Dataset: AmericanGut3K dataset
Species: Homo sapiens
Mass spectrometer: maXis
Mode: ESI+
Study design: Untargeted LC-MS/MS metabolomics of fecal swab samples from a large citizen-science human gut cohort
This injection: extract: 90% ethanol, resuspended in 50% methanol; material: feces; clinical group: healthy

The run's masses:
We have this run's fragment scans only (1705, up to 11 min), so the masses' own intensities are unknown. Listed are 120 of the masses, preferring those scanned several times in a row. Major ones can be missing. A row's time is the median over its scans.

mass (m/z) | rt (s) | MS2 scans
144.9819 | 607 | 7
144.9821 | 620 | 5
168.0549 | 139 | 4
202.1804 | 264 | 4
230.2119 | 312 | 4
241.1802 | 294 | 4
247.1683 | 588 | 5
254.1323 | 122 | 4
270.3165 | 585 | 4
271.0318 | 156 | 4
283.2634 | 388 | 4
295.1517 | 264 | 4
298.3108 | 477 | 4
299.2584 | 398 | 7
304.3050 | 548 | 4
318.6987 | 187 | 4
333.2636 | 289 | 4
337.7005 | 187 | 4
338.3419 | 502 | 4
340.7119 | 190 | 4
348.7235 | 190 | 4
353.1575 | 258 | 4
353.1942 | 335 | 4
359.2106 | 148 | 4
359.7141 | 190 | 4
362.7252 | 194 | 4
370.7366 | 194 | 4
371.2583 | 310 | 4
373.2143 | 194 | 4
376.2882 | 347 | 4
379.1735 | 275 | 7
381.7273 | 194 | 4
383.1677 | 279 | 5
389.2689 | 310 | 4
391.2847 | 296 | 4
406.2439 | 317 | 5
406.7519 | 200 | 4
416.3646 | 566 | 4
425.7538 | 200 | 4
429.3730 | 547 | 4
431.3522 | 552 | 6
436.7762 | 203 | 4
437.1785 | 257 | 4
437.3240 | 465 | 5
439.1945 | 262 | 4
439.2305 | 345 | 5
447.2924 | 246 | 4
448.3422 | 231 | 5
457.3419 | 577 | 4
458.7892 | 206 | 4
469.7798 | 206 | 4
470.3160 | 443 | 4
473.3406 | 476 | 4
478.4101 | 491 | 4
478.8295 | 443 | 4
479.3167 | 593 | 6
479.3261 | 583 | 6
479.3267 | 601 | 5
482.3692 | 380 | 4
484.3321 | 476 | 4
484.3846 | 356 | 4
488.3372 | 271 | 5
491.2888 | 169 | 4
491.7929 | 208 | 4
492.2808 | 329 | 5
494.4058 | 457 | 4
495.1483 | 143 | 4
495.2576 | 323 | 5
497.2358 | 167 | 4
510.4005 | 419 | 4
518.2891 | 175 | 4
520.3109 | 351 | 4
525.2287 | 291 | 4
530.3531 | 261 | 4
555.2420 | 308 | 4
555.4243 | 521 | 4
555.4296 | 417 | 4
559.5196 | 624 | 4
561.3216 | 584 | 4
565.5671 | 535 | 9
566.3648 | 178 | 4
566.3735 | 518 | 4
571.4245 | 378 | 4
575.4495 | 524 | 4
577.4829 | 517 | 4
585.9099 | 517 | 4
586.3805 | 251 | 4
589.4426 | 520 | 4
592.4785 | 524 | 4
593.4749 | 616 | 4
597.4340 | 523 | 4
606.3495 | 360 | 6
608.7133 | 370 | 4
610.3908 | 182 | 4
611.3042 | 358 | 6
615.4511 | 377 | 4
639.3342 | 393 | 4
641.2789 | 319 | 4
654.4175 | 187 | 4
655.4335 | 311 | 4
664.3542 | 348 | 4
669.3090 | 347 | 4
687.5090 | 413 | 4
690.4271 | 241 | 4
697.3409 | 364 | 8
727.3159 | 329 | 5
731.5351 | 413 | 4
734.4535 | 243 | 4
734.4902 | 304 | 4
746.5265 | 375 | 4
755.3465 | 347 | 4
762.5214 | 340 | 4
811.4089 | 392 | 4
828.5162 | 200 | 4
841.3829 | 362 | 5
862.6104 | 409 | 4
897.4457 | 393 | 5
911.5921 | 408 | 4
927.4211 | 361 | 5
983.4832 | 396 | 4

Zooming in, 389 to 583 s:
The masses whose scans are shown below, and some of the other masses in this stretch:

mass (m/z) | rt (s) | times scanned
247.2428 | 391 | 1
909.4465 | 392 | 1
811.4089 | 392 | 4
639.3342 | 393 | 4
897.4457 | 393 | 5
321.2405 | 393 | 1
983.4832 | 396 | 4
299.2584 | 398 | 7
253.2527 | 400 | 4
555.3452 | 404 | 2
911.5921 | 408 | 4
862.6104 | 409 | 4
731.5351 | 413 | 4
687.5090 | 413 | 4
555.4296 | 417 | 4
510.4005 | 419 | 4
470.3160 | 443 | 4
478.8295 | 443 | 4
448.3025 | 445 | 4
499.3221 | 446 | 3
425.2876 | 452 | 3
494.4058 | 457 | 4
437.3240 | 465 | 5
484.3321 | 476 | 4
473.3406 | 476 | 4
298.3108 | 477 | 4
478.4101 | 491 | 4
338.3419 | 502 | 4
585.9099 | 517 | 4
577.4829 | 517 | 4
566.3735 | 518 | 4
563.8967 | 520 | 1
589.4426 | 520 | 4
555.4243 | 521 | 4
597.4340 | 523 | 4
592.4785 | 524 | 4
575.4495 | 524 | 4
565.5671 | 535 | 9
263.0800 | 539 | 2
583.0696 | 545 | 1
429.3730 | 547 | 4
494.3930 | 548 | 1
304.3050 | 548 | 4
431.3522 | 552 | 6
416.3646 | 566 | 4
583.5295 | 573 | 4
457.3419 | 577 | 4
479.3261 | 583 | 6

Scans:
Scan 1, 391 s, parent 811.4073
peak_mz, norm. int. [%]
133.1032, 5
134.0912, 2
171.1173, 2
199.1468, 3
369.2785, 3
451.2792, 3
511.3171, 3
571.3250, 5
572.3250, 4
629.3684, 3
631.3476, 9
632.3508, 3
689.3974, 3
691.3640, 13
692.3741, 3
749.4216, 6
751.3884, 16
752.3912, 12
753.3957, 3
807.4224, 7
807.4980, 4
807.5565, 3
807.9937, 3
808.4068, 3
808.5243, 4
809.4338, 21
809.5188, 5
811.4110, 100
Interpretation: Ion formula probably C39H64NaO16+. A better scan would help confirm this.
Peaks:
811.4110 = precursor
689.3974 = C31H61O16+
631.3476 = C33H52NaO10+
571.3250 = C31H48NaO8+
451.2792 = C27H40NaO4+
369.2785 = C25H37O2+
199.1468 = C15H19+
171.1173 = C13H15+

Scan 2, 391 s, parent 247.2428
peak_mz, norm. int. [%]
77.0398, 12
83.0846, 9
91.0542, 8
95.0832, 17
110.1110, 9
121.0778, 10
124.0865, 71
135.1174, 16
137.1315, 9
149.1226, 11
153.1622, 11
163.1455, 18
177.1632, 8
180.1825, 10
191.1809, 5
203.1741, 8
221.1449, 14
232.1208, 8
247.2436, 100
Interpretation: Fragments with one fitting formula: 137.1315 C10H17+, 135.1174 C10H15+, 91.0542 C7H7+, 83.0846 C6H11+. Formula: undetermined. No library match.

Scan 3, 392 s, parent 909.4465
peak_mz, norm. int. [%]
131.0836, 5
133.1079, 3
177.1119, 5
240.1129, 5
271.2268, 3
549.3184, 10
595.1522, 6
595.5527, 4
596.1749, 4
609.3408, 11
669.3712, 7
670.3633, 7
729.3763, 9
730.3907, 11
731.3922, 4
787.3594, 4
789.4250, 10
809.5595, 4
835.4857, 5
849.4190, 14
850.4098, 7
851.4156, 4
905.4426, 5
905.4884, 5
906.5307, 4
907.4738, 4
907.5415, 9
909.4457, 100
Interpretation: Ion formula probably C44H70NaO18+.
Peaks:
909.4457 = precursor
849.4190 = C42H66NaO16+
729.3763 = C38H58NaO12+
670.3633 = C36H55NaO10+•
669.3712 = C31H57O15+
595.1522 = C23H31O18+
549.3184 = C32H46NaO6+
271.2268 = C16H31O3+
177.1119 = C8H17O4+

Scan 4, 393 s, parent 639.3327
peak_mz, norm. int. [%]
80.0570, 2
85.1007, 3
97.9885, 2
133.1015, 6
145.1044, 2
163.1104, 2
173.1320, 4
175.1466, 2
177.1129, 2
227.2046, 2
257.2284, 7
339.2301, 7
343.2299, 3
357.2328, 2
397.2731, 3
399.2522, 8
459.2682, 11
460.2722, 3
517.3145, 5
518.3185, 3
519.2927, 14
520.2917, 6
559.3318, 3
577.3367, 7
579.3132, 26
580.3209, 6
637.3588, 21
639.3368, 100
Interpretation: Ion formula probably C31H52NaO12+. A better scan would help confirm this.
Peaks:
639.3368 = precursor
579.3132 = C29H48NaO10+
577.3367 = C30H50NaO9+
518.3185 = C28H47NaO7+•
459.2682 = C25H40NaO6+
399.2522 = C23H36NaO4+
177.1129 = C8H17O4+
175.1466 = C13H19+
173.1320 = C13H17+
163.1104 = C11H15O+
133.1015 = C10H13+
85.1007 = C6H13+

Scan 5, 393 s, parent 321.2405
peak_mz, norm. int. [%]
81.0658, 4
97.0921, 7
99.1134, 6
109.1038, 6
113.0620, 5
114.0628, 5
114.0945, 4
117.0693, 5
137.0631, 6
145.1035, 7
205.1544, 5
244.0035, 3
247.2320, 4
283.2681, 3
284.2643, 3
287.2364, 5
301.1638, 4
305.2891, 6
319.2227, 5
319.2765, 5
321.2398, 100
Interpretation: Ion formula probably C18H34NaO3+. A better scan would help confirm this.

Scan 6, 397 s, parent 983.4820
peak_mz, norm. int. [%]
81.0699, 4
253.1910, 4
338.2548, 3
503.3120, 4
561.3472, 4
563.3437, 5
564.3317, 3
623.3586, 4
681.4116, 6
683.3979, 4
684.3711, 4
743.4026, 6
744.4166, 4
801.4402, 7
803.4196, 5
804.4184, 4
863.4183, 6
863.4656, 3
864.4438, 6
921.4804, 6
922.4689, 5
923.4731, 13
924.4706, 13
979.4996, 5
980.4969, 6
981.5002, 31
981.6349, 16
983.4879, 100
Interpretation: Mass differences fit C6H12O6 to 803.4196. Fragments with one fitting formula: 81.0699 C6H9+. Formula: undetermined. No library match.

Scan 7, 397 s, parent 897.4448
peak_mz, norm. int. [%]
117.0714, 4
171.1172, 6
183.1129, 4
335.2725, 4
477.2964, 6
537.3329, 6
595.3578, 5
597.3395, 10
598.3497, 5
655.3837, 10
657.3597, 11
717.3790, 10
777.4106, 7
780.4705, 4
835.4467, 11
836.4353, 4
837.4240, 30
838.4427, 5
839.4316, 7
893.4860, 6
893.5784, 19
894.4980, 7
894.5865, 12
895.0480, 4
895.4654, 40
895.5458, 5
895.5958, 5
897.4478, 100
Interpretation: Ion formula probably C43H70NaO18+. A better scan would help confirm this.

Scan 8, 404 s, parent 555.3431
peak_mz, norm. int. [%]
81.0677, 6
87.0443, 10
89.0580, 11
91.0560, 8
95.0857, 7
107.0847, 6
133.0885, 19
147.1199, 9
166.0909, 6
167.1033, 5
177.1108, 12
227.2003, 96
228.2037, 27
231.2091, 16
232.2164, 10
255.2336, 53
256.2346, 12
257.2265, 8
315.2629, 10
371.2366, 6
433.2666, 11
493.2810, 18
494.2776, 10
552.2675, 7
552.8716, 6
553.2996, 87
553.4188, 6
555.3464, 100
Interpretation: Fragments with one fitting formula: 107.0847 C8H11+, 95.0857 C7H11+, 87.0443 C4H7O2+. Formula: undetermined. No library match.

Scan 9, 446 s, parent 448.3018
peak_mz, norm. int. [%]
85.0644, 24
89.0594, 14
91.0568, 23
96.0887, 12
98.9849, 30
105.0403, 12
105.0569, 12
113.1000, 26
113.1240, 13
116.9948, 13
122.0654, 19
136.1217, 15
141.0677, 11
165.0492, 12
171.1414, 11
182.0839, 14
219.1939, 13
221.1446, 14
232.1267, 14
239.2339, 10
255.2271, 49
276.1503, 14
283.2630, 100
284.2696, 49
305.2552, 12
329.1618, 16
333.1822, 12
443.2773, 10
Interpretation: Fragments with one fitting formula: 89.0594 C4H9O2+. Formula: undetermined. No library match.

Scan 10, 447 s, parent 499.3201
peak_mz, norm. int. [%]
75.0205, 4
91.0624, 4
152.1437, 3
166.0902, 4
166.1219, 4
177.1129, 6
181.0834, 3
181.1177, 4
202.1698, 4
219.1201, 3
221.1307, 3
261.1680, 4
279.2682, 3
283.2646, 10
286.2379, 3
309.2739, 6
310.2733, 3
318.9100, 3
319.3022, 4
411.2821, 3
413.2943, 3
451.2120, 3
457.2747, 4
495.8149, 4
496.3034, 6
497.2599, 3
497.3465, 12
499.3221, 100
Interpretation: Ion formula probably C29H48NaO3S+. Another ion of the same compound would help confirm this.

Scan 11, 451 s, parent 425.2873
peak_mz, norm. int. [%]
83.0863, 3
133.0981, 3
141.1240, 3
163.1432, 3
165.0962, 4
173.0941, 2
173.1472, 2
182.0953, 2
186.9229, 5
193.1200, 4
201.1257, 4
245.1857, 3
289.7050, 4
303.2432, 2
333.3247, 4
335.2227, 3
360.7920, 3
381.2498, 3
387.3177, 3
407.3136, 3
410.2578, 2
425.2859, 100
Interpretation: Ion formula probably C22H42NaO6+. A better scan would help confirm this.

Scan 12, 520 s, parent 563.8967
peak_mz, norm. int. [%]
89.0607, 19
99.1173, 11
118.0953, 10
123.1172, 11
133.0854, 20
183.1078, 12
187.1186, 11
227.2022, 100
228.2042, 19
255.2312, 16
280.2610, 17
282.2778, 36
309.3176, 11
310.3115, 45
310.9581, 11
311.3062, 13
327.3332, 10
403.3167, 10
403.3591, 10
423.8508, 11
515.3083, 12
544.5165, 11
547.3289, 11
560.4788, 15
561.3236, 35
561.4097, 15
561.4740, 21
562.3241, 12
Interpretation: Fragments with one fitting formula: 123.1172 C9H15+, 99.1173 C7H15+. Formula: undetermined. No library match.

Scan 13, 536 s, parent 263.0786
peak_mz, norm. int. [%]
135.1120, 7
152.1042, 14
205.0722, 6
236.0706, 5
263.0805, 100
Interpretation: Ion formula probably C11H16KN2O3+.

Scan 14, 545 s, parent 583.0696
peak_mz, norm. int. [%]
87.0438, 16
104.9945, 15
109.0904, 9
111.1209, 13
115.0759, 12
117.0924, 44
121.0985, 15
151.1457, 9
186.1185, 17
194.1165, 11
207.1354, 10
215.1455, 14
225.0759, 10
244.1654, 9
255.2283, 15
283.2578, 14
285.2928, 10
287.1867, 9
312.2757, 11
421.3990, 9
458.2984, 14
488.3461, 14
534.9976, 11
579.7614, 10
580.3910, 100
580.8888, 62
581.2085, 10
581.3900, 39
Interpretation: Fragments with one fitting formula: 115.0759 C6H11O2+, 87.0438 C4H7O2+. Formula: undetermined. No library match.

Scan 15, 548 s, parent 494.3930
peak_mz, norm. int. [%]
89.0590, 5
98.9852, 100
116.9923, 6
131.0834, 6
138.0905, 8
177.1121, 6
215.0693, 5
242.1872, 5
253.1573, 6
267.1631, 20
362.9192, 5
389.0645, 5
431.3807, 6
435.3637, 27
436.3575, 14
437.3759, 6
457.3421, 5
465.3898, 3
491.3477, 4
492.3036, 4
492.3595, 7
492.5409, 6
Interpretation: Ion formula probably C26H57NO5P+. A better scan would help confirm this.

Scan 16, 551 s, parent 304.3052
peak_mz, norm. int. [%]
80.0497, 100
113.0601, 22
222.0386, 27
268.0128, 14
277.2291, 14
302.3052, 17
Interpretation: Fragments with one fitting formula: 80.0497 C5H6N+. Formula: undetermined. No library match.

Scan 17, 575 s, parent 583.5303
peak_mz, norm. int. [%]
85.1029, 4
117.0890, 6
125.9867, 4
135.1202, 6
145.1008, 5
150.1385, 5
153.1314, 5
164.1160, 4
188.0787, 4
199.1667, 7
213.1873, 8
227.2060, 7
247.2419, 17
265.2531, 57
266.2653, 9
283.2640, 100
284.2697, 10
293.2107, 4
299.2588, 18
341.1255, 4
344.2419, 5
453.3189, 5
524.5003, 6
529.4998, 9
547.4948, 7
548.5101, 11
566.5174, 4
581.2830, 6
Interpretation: Ion C36H71O5+, likely [M+H]+ of C36H70O5; structure open. Likely class: Fatty Acyls.
Structure candidates for C36H70O5 [M+H]+, most likely first:
12-(12-hydroxyoctadecanoyloxy)octadecanoic acid, CCCCCCC(O)CCCCCCCCCCC(=O)OC(CCCCCC)CCCCCCCCCCC(=O)O 14%
12-(7-hydroxyoctadecanoyloxy)octadecanoic acid, CCCCCCCCCCCC(O)CCCCCC(=O)OC(CCCCCC)CCCCCCCCCCC(=O)O 6%
2-(2-hexadecanoyloxyethoxy)ethyl hexadecanoate, CCCCCCCCCCCCCCCC(=O)OCCOCCOC(=O)CCCCCCCCCCCCCCC 5%
none of these 75%
Peaks:
529.4998 = C36H65O2+
299.2588 = C18H35O3+
283.2640 = C18H35O2+
265.2531 = C18H33O+
247.2419 = C18H31+
145.1008 = C11H13+

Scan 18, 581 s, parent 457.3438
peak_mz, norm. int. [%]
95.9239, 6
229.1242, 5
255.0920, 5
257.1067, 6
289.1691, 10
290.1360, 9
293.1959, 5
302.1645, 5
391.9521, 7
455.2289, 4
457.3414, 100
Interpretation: Ion formula probably C28H45N2O3+. A better scan would help confirm this.

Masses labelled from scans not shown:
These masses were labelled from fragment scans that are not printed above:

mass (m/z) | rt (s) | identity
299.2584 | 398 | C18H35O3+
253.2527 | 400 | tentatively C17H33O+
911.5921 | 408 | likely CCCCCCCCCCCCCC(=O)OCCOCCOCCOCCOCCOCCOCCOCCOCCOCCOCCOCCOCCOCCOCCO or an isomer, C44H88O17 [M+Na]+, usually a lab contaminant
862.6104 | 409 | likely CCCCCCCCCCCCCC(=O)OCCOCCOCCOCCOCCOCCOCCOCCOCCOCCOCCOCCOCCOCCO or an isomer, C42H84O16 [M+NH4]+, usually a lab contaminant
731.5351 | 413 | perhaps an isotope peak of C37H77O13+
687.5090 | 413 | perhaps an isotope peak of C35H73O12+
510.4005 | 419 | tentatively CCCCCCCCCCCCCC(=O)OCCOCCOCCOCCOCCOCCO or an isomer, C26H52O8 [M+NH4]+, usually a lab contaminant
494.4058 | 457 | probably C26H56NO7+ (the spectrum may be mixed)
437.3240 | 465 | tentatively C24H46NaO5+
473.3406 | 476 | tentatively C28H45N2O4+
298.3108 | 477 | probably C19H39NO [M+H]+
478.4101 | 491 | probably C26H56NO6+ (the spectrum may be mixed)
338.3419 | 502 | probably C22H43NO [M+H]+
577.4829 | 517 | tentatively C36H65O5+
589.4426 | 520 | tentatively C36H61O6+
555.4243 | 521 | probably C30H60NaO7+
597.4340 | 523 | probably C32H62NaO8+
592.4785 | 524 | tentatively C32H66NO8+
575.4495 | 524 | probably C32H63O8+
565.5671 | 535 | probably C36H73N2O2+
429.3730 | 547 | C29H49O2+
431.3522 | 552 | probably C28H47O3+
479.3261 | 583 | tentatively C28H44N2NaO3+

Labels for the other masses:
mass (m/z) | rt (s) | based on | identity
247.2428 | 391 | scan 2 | no label
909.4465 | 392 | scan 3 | tentatively C44H70NaO18+
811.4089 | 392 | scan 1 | tentatively C39H64NaO16+
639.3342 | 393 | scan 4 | tentatively C31H52NaO12+
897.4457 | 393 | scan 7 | tentatively C43H70NaO18+
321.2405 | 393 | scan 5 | tentatively C18H34NaO3+
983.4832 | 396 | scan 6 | no label
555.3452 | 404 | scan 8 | no label
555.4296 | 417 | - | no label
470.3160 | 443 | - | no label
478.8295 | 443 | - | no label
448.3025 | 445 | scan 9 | no label
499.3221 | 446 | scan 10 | tentatively C29H48NaO3S+
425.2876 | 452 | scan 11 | tentatively C22H42NaO6+
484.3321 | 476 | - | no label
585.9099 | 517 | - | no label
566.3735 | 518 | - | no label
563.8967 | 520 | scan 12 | no label
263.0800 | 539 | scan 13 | tentatively C11H16KN2O3+
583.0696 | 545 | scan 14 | no label
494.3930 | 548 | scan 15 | tentatively C26H57NO5P+
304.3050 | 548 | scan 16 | no label
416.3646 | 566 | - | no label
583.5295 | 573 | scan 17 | probably C36H70O5 [M+H]+
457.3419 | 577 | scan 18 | tentatively C28H45N2O3+